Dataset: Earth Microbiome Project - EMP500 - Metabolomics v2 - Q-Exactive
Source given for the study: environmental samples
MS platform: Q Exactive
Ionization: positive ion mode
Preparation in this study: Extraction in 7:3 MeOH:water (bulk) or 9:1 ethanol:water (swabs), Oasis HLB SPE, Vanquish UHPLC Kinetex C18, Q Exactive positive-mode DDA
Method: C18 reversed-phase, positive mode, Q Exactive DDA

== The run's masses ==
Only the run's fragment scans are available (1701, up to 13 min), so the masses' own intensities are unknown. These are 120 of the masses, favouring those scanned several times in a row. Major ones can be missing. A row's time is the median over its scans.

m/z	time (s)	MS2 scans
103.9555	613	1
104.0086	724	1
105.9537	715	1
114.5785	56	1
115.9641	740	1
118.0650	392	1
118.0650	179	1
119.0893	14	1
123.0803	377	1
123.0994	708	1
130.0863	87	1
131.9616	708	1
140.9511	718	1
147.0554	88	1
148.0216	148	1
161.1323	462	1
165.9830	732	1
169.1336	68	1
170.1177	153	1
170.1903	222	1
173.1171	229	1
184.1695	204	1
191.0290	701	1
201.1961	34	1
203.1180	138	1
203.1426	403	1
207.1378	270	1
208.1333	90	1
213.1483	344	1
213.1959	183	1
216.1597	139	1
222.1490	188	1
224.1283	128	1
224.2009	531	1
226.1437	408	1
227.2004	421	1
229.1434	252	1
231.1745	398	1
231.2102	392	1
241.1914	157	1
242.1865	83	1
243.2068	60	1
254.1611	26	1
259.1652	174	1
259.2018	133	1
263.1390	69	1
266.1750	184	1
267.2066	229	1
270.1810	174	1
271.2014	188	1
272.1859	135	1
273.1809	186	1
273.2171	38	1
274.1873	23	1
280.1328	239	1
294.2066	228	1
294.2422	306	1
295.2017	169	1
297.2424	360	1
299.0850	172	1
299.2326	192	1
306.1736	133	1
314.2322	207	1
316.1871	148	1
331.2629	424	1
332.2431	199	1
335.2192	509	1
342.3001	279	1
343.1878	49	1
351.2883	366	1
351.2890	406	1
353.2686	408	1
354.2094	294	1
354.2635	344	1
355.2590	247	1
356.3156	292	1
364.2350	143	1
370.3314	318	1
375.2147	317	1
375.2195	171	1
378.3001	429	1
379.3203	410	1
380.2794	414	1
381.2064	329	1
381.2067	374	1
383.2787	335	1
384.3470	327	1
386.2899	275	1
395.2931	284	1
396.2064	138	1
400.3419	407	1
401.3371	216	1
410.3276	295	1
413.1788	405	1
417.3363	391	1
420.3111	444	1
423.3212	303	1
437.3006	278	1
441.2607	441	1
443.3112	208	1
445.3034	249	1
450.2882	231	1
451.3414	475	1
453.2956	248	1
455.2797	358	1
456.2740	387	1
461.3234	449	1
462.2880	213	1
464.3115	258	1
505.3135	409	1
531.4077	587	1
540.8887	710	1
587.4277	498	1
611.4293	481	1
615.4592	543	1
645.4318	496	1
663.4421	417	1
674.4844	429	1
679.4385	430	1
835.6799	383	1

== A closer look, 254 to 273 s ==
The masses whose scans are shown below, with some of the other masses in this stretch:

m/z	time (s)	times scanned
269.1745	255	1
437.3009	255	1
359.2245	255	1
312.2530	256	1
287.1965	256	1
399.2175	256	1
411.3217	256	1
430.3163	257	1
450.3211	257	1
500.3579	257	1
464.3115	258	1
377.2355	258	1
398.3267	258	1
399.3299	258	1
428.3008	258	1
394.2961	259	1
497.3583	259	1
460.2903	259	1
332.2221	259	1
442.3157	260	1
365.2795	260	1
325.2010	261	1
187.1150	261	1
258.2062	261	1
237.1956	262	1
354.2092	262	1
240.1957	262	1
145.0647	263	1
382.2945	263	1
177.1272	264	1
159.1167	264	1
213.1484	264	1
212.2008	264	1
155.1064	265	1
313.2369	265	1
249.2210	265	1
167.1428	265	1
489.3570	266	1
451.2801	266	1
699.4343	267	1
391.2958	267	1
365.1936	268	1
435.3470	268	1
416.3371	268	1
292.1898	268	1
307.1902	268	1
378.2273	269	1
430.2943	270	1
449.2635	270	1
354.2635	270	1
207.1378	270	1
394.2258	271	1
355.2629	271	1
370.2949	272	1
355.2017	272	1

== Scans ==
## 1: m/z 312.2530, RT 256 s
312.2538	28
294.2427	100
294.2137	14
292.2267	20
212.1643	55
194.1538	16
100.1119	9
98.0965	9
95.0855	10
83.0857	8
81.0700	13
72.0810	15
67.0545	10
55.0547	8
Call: Ion formula C18H34NO3+; adduct and structure open. (p = 1.00).
Peaks:
55.0547: C4H7+
67.0545: C5H7+
72.0810: C4H10N+
81.0700: C6H9+
83.0857: C6H11+
95.0855: C7H11+
98.0965: C6H12N+
100.1119: C6H14N+
194.1538: C12H20NO+
212.1643: C12H22NO2+
294.2427: C18H32NO2+ (H2O lost)
312.2538: precursor

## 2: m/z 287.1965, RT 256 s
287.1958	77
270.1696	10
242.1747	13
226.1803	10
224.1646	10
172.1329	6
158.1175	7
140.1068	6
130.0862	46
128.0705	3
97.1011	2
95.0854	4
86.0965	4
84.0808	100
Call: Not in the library, but it fragments like Lys-C8:0 (CCCCCCCC(=O)NC(CCCCN)C(=O)O) offset by +13.9793 = +O -H2. Formula C14H26N2O4, [M+H]+. The scaffold is a hypothesis.
Peaks:
84.0808: C5H10N+
86.0965: C5H12N+
128.0705: C6H10NO2+
130.0862: C6H12NO2+
140.1068: C8H14NO+
158.1175: C8H16NO2+
224.1646: C13H22NO2+ (CH5NO2 lost)
242.1747: C13H24NO3+ (CH3NO lost)
270.1696: C14H24NO4+ (NH3 lost)
287.1958: precursor

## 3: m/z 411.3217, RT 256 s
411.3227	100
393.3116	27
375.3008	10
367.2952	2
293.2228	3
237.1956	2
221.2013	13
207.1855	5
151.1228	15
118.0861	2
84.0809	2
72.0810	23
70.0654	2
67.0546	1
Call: C23H43N2O4+; most likely C23H42N2O4 as [M+H]+. No structure assigned. (p = 0.70).
Peaks:
67.0546: C5H7+
70.0654: C4H8N+
72.0810: C4H10N+
84.0809: C5H10N+
118.0861: C5H12NO2+
151.1228: C9H15N2+
207.1855: C13H23N2+
221.2013: C14H25N2+
237.1956: C14H25N2O+
293.2228: C17H29N2O2+
367.2952: C21H39N2O3+ (C2H4O lost)
375.3008: C23H39N2O2+ (2 H2O lost)
393.3116: C23H41N2O3+ (H2O lost)
411.3227: precursor

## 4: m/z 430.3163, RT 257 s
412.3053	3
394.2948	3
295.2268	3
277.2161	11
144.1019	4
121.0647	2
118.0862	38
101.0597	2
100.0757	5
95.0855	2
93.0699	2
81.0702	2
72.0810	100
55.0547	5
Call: Level 3: related to the [M+H]+ ion of 3-hydroxyheptadecanoyl valine, CCCCCCCCCCCCCCC(O)CC(=O)NC(C(=O)O)C(C)C, with +CO2 (+43.9898 Da). Likely C23H43NO6, observed as [M+H]+. Suggests a carboxyl group added. The link is tentative.
Peaks:
55.0547: C4H7+
72.0810: C4H10N+
81.0702: C6H9+
93.0699: C7H9+
95.0855: C7H11+
101.0597: C5H9O2+
118.0862: C5H12NO2+
295.2268: C18H31O3+
412.3053: C23H42NO5+ (H2O lost)

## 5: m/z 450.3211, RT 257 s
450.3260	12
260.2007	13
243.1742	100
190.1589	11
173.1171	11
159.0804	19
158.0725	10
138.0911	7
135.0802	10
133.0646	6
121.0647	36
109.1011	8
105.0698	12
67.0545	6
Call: Tentative composition C26H44NO5+. (p = 0.80).
Peaks:
67.0545: C5H7+
105.0698: C8H9+
109.1011: C8H13+
121.0647: C8H9O+
133.0646: C9H9O+
135.0802: C9H11O+
138.0911: C8H12NO+
158.0725: C11H10O+•
159.0804: C11H11O+
173.1171: C9H17O3+
190.1589: C13H20N+
243.1742: C17H23O+
260.2007: C17H26NO+
450.3260: precursor

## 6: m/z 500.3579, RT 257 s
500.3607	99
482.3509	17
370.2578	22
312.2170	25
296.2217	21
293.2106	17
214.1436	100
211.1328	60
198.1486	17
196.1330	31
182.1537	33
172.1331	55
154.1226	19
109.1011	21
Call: Tentative composition C27H50NO7+. (p = 0.74).
Peaks:
109.1011: C8H13+
154.1226: C9H16NO+
172.1331: C9H18NO2+
182.1537: C11H20NO+
196.1330: C11H18NO2+
198.1486: C11H20NO2+
211.1328: C12H19O3+
214.1436: C11H20NO3+
293.2106: C18H29O3+
296.2217: C17H30NO3+
312.2170: C17H30NO4+
370.2578: C20H36NO5+
500.3607: precursor

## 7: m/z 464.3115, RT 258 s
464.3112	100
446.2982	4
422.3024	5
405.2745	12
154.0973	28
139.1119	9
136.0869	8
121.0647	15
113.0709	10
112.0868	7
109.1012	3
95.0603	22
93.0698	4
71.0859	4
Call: Best formula C25H41N3O5 as [M+H]+; not identified further.
Peaks:
71.0859: C5H11+
93.0698: C7H9+
95.0603: C5H7N2+
109.1012: C8H13+
112.0868: C5H10N3+
113.0709: C5H9N2O+
121.0647: C8H9O+
136.0869: C7H10N3+
139.1119: C9H15O+
154.0973: C7H12N3O+
405.2745: C23H37N2O4+ (C2H5NO lost)
464.3112: precursor

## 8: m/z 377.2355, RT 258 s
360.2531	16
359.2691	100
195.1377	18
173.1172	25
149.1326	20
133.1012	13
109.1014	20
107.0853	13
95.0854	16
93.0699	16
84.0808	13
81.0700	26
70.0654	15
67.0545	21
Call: Fragments with one fitting formula: 173.1172 C9H17O3+, 149.1326 C11H17+, 133.1012 C10H13+, 109.1014 C8H13+, 107.0853 C8H11+, 95.0854 C7H11+, 93.0699 C7H9+, 84.0808 C5H10N+, 81.0700 C6H9+, 70.0654 C4H8N+, 67.0545 C5H7+.

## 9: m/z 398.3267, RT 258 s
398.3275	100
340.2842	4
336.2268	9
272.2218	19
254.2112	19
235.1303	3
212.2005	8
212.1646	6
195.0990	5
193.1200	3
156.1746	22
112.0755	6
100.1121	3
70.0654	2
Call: Tentative composition C23H44NO4+. (p = 0.80).
Peaks:
70.0654: C4H8N+
100.1121: C6H14N+
112.0755: C6H10NO+
156.1746: C10H22N+
212.1646: C12H22NO2+
212.2005: C13H26NO+
254.2112: C15H28NO2+
272.2218: C15H30NO3+
340.2842: C20H38NO3+ (C3H6O lost)
398.3275: precursor

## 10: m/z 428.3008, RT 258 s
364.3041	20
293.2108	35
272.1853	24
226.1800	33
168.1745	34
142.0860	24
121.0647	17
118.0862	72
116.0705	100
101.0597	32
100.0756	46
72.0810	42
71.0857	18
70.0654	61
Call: C23H42NO6+; most likely C23H41NO6 as [M+H]+. No structure assigned. (p = 0.82).
Peaks:
70.0654: C4H8N+
71.0857: C5H11+
72.0810: C4H10N+
100.0756: C5H10NO+
101.0597: C5H9O2+
116.0705: C5H10NO2+
118.0862: C5H12NO2+
121.0647: C8H9O+
142.0860: C7H12NO2+
168.1745: C11H22N+
226.1800: C13H24NO2+
272.1853: C14H26NO4+
293.2108: C18H29O3+

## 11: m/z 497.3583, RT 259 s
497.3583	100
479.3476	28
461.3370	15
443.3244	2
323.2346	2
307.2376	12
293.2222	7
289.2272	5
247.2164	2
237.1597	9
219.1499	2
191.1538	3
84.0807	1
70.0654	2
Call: Tentative composition C27H49N2O6+. (p = 0.77).
Peaks:
70.0654: C4H8N+
84.0807: C5H10N+
191.1538: C12H19N2+
219.1499: C13H19N2O+
237.1597: C13H21N2O2+
247.2164: C16H27N2+
289.2272: C18H29N2O+
293.2222: C17H29N2O2+
307.2376: C18H31N2O2+
461.3370: C27H45N2O4+ (2 H2O lost)
479.3476: C27H47N2O5+ (H2O lost)
497.3583: precursor

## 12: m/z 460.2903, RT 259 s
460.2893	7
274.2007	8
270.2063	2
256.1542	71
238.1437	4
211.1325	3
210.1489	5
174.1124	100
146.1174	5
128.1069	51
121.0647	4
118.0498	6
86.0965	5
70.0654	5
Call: Tentative composition C23H42NO8+. (p = 0.79).
Peaks:
70.0654: C4H8N+
86.0965: C5H12N+
118.0498: C4H8NO3+
121.0647: C8H9O+
128.1069: C7H14NO+
146.1174: C7H16NO2+
174.1124: C8H16NO3+
210.1489: C12H20NO2+
238.1437: C13H20NO3+
256.1542: C13H22NO4+
274.2007: C14H28NO4+
460.2893: precursor

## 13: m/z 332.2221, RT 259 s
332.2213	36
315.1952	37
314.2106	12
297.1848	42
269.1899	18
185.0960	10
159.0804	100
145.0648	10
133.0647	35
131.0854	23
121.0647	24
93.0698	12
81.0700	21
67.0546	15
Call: Ion formula C20H30NO3+; adduct and structure open. (p = 0.97).
Peaks:
67.0546: C5H7+
81.0700: C6H9+
93.0698: C7H9+
121.0647: C8H9O+
131.0854: C10H11+
133.0647: C9H9O+
145.0648: C10H9O+
159.0804: C11H11O+
185.0960: C13H13O+
269.1899: C19H25O+ (CH5NO2 lost)
297.1848: C20H25O2+ (H2O + NH3 lost)
314.2106: C20H28NO2+ (H2O lost)
315.1952: C20H27O3+ (NH3 lost)
332.2213: precursor

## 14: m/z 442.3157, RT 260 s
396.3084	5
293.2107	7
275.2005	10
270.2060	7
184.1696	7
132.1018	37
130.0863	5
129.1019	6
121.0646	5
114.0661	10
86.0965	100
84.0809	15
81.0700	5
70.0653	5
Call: C24H44NO6+; most likely C24H43NO6 as [M+H]+. No structure assigned. (p = 0.91). Likely class: Carboxylic acids and derivatives.
Peaks:
70.0653: C4H8N+
81.0700: C6H9+
84.0809: C5H10N+
86.0965: C5H12N+
121.0646: C8H9O+
130.0863: C6H12NO2+
132.1018: C6H14NO2+
184.1696: C11H22NO+
270.2060: C15H28NO3+
293.2107: C18H29O3+

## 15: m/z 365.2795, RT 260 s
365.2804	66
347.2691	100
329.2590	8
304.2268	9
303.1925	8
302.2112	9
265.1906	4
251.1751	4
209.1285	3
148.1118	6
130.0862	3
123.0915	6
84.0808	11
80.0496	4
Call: Ion formula C21H37N2O3+; adduct and structure open. (p = 0.93).
Peaks:
84.0808: C5H10N+
123.0915: C7H11N2+
148.1118: C10H14N+
302.2112: C19H28NO2+
304.2268: C19H30NO2+ (C2H7NO lost)
329.2590: C21H33N2O+ (2 H2O lost)
347.2691: C21H35N2O2+ (H2O lost)
365.2804: precursor

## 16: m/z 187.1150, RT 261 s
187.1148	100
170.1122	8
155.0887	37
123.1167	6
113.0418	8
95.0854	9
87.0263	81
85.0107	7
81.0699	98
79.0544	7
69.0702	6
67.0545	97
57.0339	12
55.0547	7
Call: Ion formula C10H19OS+; adduct and structure open. (p = 1.00).
Peaks:
55.0547: C4H7+
57.0339: C3H5O+
67.0545: C5H7+
69.0702: C5H9+
79.0544: C6H7+
81.0699: C6H9+
85.0107: C4H5S+
87.0263: C4H7S+
95.0854: C7H11+ (C3H8OS lost)
113.0418: C6H9S+ (C4H10O lost)
123.1167: C9H15+ (CH4OS lost)
155.0887: C9H15S+ (CH4O lost)
187.1148: precursor

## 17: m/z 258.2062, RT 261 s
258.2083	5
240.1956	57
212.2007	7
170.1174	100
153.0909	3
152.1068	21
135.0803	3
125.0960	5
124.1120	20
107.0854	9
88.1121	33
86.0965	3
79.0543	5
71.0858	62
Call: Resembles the [M+H]+ spectrum of 3-hydroxynonanoyl amylamine (CCCCCCC(O)CC(=O)NCCCCC, m/z 244.2271); the precursor differs by +O -H2. That gives C14H27NO3 ([M+H]+). The scaffold is a hypothesis.
Peaks:
71.0858: C5H11+
88.1121: C5H14N+
135.0803: C9H11O+
170.1174: C9H16NO2+ (C5H12O lost)
240.1956: C14H26NO2+ (H2O lost)
258.2083: precursor

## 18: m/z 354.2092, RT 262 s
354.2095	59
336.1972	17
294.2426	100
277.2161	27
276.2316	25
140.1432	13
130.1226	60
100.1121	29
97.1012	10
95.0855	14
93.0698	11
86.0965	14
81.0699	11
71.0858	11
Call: Tentative composition C19H32NO3S+. (p = 0.69).
Peaks:
71.0858: C5H11+
81.0699: C6H9+
86.0965: C5H12N+
93.0698: C7H9+
95.0855: C7H11+
97.1012: C7H13+
100.1121: C6H14N+
130.1226: C7H16NO+
140.1432: C9H18N+
276.2316: C18H30NO+ (CH2O2S lost)
277.2161: C18H29O2+ (CH3NOS lost)
294.2426: C18H32NO2+ (COS lost)
354.2095: precursor

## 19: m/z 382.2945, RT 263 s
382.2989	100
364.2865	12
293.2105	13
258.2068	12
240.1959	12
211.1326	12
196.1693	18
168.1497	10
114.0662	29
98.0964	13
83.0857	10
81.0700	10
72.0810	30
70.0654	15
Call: Fragments with one fitting formula: 168.1497 C9H18N3+, 114.0662 C4H8N3O+, 98.0964 C6H12N+, 83.0857 C6H11+, 81.0700 C6H9+, 72.0810 C4H10N+, 70.0654 C4H8N+. Often a marker: 70.0654 (proline immonium); isomers are possible.

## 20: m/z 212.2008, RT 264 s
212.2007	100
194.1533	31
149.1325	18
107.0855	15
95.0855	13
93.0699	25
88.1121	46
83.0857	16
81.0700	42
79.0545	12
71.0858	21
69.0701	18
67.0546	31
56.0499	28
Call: Tentative composition C13H26NO+. Possibly formed in the source. (p = 0.84).
Peaks:
56.0499: C3H6N+
67.0546: C5H7+
69.0701: C5H9+
71.0858: C5H11+
79.0545: C6H7+
81.0700: C6H9+
83.0857: C6H11+
88.1121: C5H14N+
93.0699: C7H9+
95.0855: C7H11+
107.0855: C8H11+
149.1325: C11H17+
212.2007: precursor

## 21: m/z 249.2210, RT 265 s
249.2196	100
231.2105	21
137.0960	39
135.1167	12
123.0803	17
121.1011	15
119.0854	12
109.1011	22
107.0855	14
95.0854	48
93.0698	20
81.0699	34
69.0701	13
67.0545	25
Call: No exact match. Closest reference: b-Caryophyllene oxide, C=C1CCC2OC2(C)CCC2C1CC2(C)C ([M+H]+ 221.1900), shifted by +28.0313 (+C2H4). So [M+H]+ of C17H28O.
Peaks:
67.0545: C5H7+
69.0701: C5H9+
81.0699: C6H9+
93.0698: C7H9+
95.0854: C7H11+
107.0855: C8H11+
109.1011: C8H13+
119.0854: C9H11+
123.0803: C8H11O+
135.1167: C10H15+
137.0960: C9H13O+
231.2105: C17H27+ (H2O lost)
249.2196: precursor

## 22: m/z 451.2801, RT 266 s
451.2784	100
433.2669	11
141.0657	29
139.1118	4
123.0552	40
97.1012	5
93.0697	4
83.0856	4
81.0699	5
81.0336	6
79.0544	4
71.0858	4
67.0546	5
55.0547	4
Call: Precursor ion composition C24H39N2O6+; no structure assigned.
Peaks:
55.0547: C4H7+
67.0546: C5H7+
71.0858: C5H11+
79.0544: C6H7+
81.0336: C5H5O+
81.0699: C6H9+
83.0856: C6H11+
93.0697: C7H9+
97.1012: C7H13+
123.0552: C6H7N2O+
139.1118: C9H15O+
141.0657: C6H9N2O2+
451.2784: precursor

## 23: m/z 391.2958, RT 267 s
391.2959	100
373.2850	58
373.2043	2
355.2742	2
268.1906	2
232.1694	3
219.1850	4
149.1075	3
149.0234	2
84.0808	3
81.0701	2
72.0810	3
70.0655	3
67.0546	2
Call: Tentative composition C23H39N2O3+. (p = 0.53).
Peaks:
70.0655: C4H8N+
72.0810: C4H10N+
84.0808: C5H10N+
149.0234: C8H5O3+
149.1075: C9H13N2+
219.1850: C14H23N2+
232.1694: C15H22NO+
373.2850: C23H37N2O2+ (H2O lost)
391.2959: precursor

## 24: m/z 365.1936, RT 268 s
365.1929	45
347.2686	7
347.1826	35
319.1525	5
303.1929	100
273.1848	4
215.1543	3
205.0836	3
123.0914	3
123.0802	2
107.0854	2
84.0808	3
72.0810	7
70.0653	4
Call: C18H30NaO6+; most likely C18H30O6 as [M+Na]+. No structure assigned. (p = 0.92).
Peaks:
273.1848: C18H25O2+
303.1929: C17H28NaO3+ (CH2O3 lost)
347.1826: C18H28NaO5+ (H2O lost)
365.1929: precursor

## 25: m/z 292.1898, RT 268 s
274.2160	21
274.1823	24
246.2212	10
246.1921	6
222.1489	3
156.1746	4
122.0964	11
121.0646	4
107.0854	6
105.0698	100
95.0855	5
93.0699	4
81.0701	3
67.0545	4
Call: C17H26NO3+; most likely C17H25NO3 as [M+H]+. No structure assigned. (p = 0.86).
Peaks:
95.0855: C7H11+
105.0698: C8H9+
107.0854: C8H11+
122.0964: C8H12N+
156.1746: C10H22N+
Possible structures for C17H25NO3 [M+H]+ (probability):
9-oxo-9-(2-phenylethylamino)nonanoic acid, O=C(O)CCCCCCCC(=O)NCCc1ccccc1 (in silico): 0.21
9-hydroxy-8-oxo-N-(2-phenylethyl)nonanamide, O=C(CO)CCCCCCC(=O)NCCc1ccccc1: 0.05
something else: 0.74

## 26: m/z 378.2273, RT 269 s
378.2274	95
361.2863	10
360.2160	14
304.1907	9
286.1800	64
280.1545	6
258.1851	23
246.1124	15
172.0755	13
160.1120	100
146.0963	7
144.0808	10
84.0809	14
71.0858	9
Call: C21H32NO5+; most likely C21H31NO5 as [M+H]+. No structure assigned. (p = 0.82).
Peaks:
71.0858: C5H11+
84.0809: C5H10N+
144.0808: C10H10N+
146.0963: C10H12N+
160.1120: C11H14N+
172.0755: C11H10NO+
246.1124: C14H16NO3+
258.1851: C17H24NO+
280.1545: C15H22NO4+ (C6H10O lost)
286.1800: C18H24NO2+ (C3H8O3 lost)
304.1907: C18H26NO3+ (C3H6O2 lost)
360.2160: C21H30NO4+ (H2O lost)
378.2274: precursor

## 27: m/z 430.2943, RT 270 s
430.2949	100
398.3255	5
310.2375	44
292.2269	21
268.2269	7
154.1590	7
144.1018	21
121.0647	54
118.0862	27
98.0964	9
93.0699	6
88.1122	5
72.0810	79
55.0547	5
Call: Tentative composition C26H40NO4+. (p = 0.55).
Peaks:
55.0547: C4H7+
72.0810: C4H10N+
88.1122: C5H14N+
93.0699: C7H9+
98.0964: C6H12N+
118.0862: C5H12NO2+
121.0647: C8H9O+
144.1018: C7H14NO2+
154.1590: C10H20N+
268.2269: C16H30NO2+
292.2269: C18H30NO2+
310.2375: C18H32NO3+
430.2949: precursor

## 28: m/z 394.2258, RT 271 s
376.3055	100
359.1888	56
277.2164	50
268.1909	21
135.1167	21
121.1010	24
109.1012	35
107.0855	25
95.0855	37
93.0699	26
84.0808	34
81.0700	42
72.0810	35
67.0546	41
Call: Ion formula C18H36NO6S+; adduct and structure open. A better scan would help confirm this. (p = 0.95).
Peaks:
67.0546: C5H7+
81.0700: C6H9+
93.0699: C7H9+
95.0855: C7H11+
107.0855: C8H11+
109.1012: C8H13+
135.1167: C10H15+
268.1909: C15H26NO3+
359.1888: C18H31O5S+ (H2O + NH3 lost)

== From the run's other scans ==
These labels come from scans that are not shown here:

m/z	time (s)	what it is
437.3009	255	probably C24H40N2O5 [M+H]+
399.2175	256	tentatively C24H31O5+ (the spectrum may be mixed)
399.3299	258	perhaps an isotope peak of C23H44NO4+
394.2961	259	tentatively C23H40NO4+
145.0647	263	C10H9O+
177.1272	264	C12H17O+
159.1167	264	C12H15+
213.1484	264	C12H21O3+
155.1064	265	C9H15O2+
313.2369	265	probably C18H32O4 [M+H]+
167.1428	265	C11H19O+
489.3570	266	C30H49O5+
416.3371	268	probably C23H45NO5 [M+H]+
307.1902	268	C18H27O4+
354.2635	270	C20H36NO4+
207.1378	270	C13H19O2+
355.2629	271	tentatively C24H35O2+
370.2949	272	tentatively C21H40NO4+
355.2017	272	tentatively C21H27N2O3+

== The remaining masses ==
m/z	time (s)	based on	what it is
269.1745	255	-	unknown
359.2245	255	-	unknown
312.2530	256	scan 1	C18H34NO3+
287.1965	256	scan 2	probably C14H26N2O4 [M+H]+
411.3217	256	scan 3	probably C23H42N2O4 [M+H]+
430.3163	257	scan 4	probably C23H43NO6 [M+H]+
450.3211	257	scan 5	tentatively C26H44NO5+
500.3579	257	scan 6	tentatively C27H50NO7+
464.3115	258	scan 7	probably C25H41N3O5 [M+H]+
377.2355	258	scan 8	unknown
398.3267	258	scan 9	tentatively C23H44NO4+
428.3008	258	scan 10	probably C23H41NO6 [M+H]+
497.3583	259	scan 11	tentatively C27H49N2O6+
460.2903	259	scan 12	tentatively C23H42NO8+
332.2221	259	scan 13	C20H30NO3+
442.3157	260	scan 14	probably C24H43NO6 [M+H]+
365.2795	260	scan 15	C21H37N2O3+
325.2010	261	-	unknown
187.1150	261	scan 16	C10H19OS+
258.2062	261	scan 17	probably C14H27NO3 [M+H]+
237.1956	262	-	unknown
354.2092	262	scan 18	tentatively C19H32NO3S+
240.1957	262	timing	probably [M+H-H2O]+ of the molecule that gives 258.2062 (C14H27NO3)
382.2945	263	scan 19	unknown
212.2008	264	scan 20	tentatively C13H26NO+
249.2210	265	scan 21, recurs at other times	probably C17H28O [M+H]+ (perhaps background, or a peak's tail)
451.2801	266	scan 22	C24H39N2O6+
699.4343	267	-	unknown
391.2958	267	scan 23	tentatively C23H39N2O3+
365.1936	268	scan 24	probably C18H30O6 [M+Na]+
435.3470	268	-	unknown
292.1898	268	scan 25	probably C17H25NO3 [M+H]+
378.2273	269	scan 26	probably C21H31NO5 [M+H]+
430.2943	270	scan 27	tentatively C26H40NO4+
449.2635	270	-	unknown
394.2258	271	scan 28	probably C18H36NO6S+

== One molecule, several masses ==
- At 261 s, 2 masses probably come from one molecule, C14H27NO3: 258.2062 [M+H]+ and 240.1957 [M+H-H2O]+.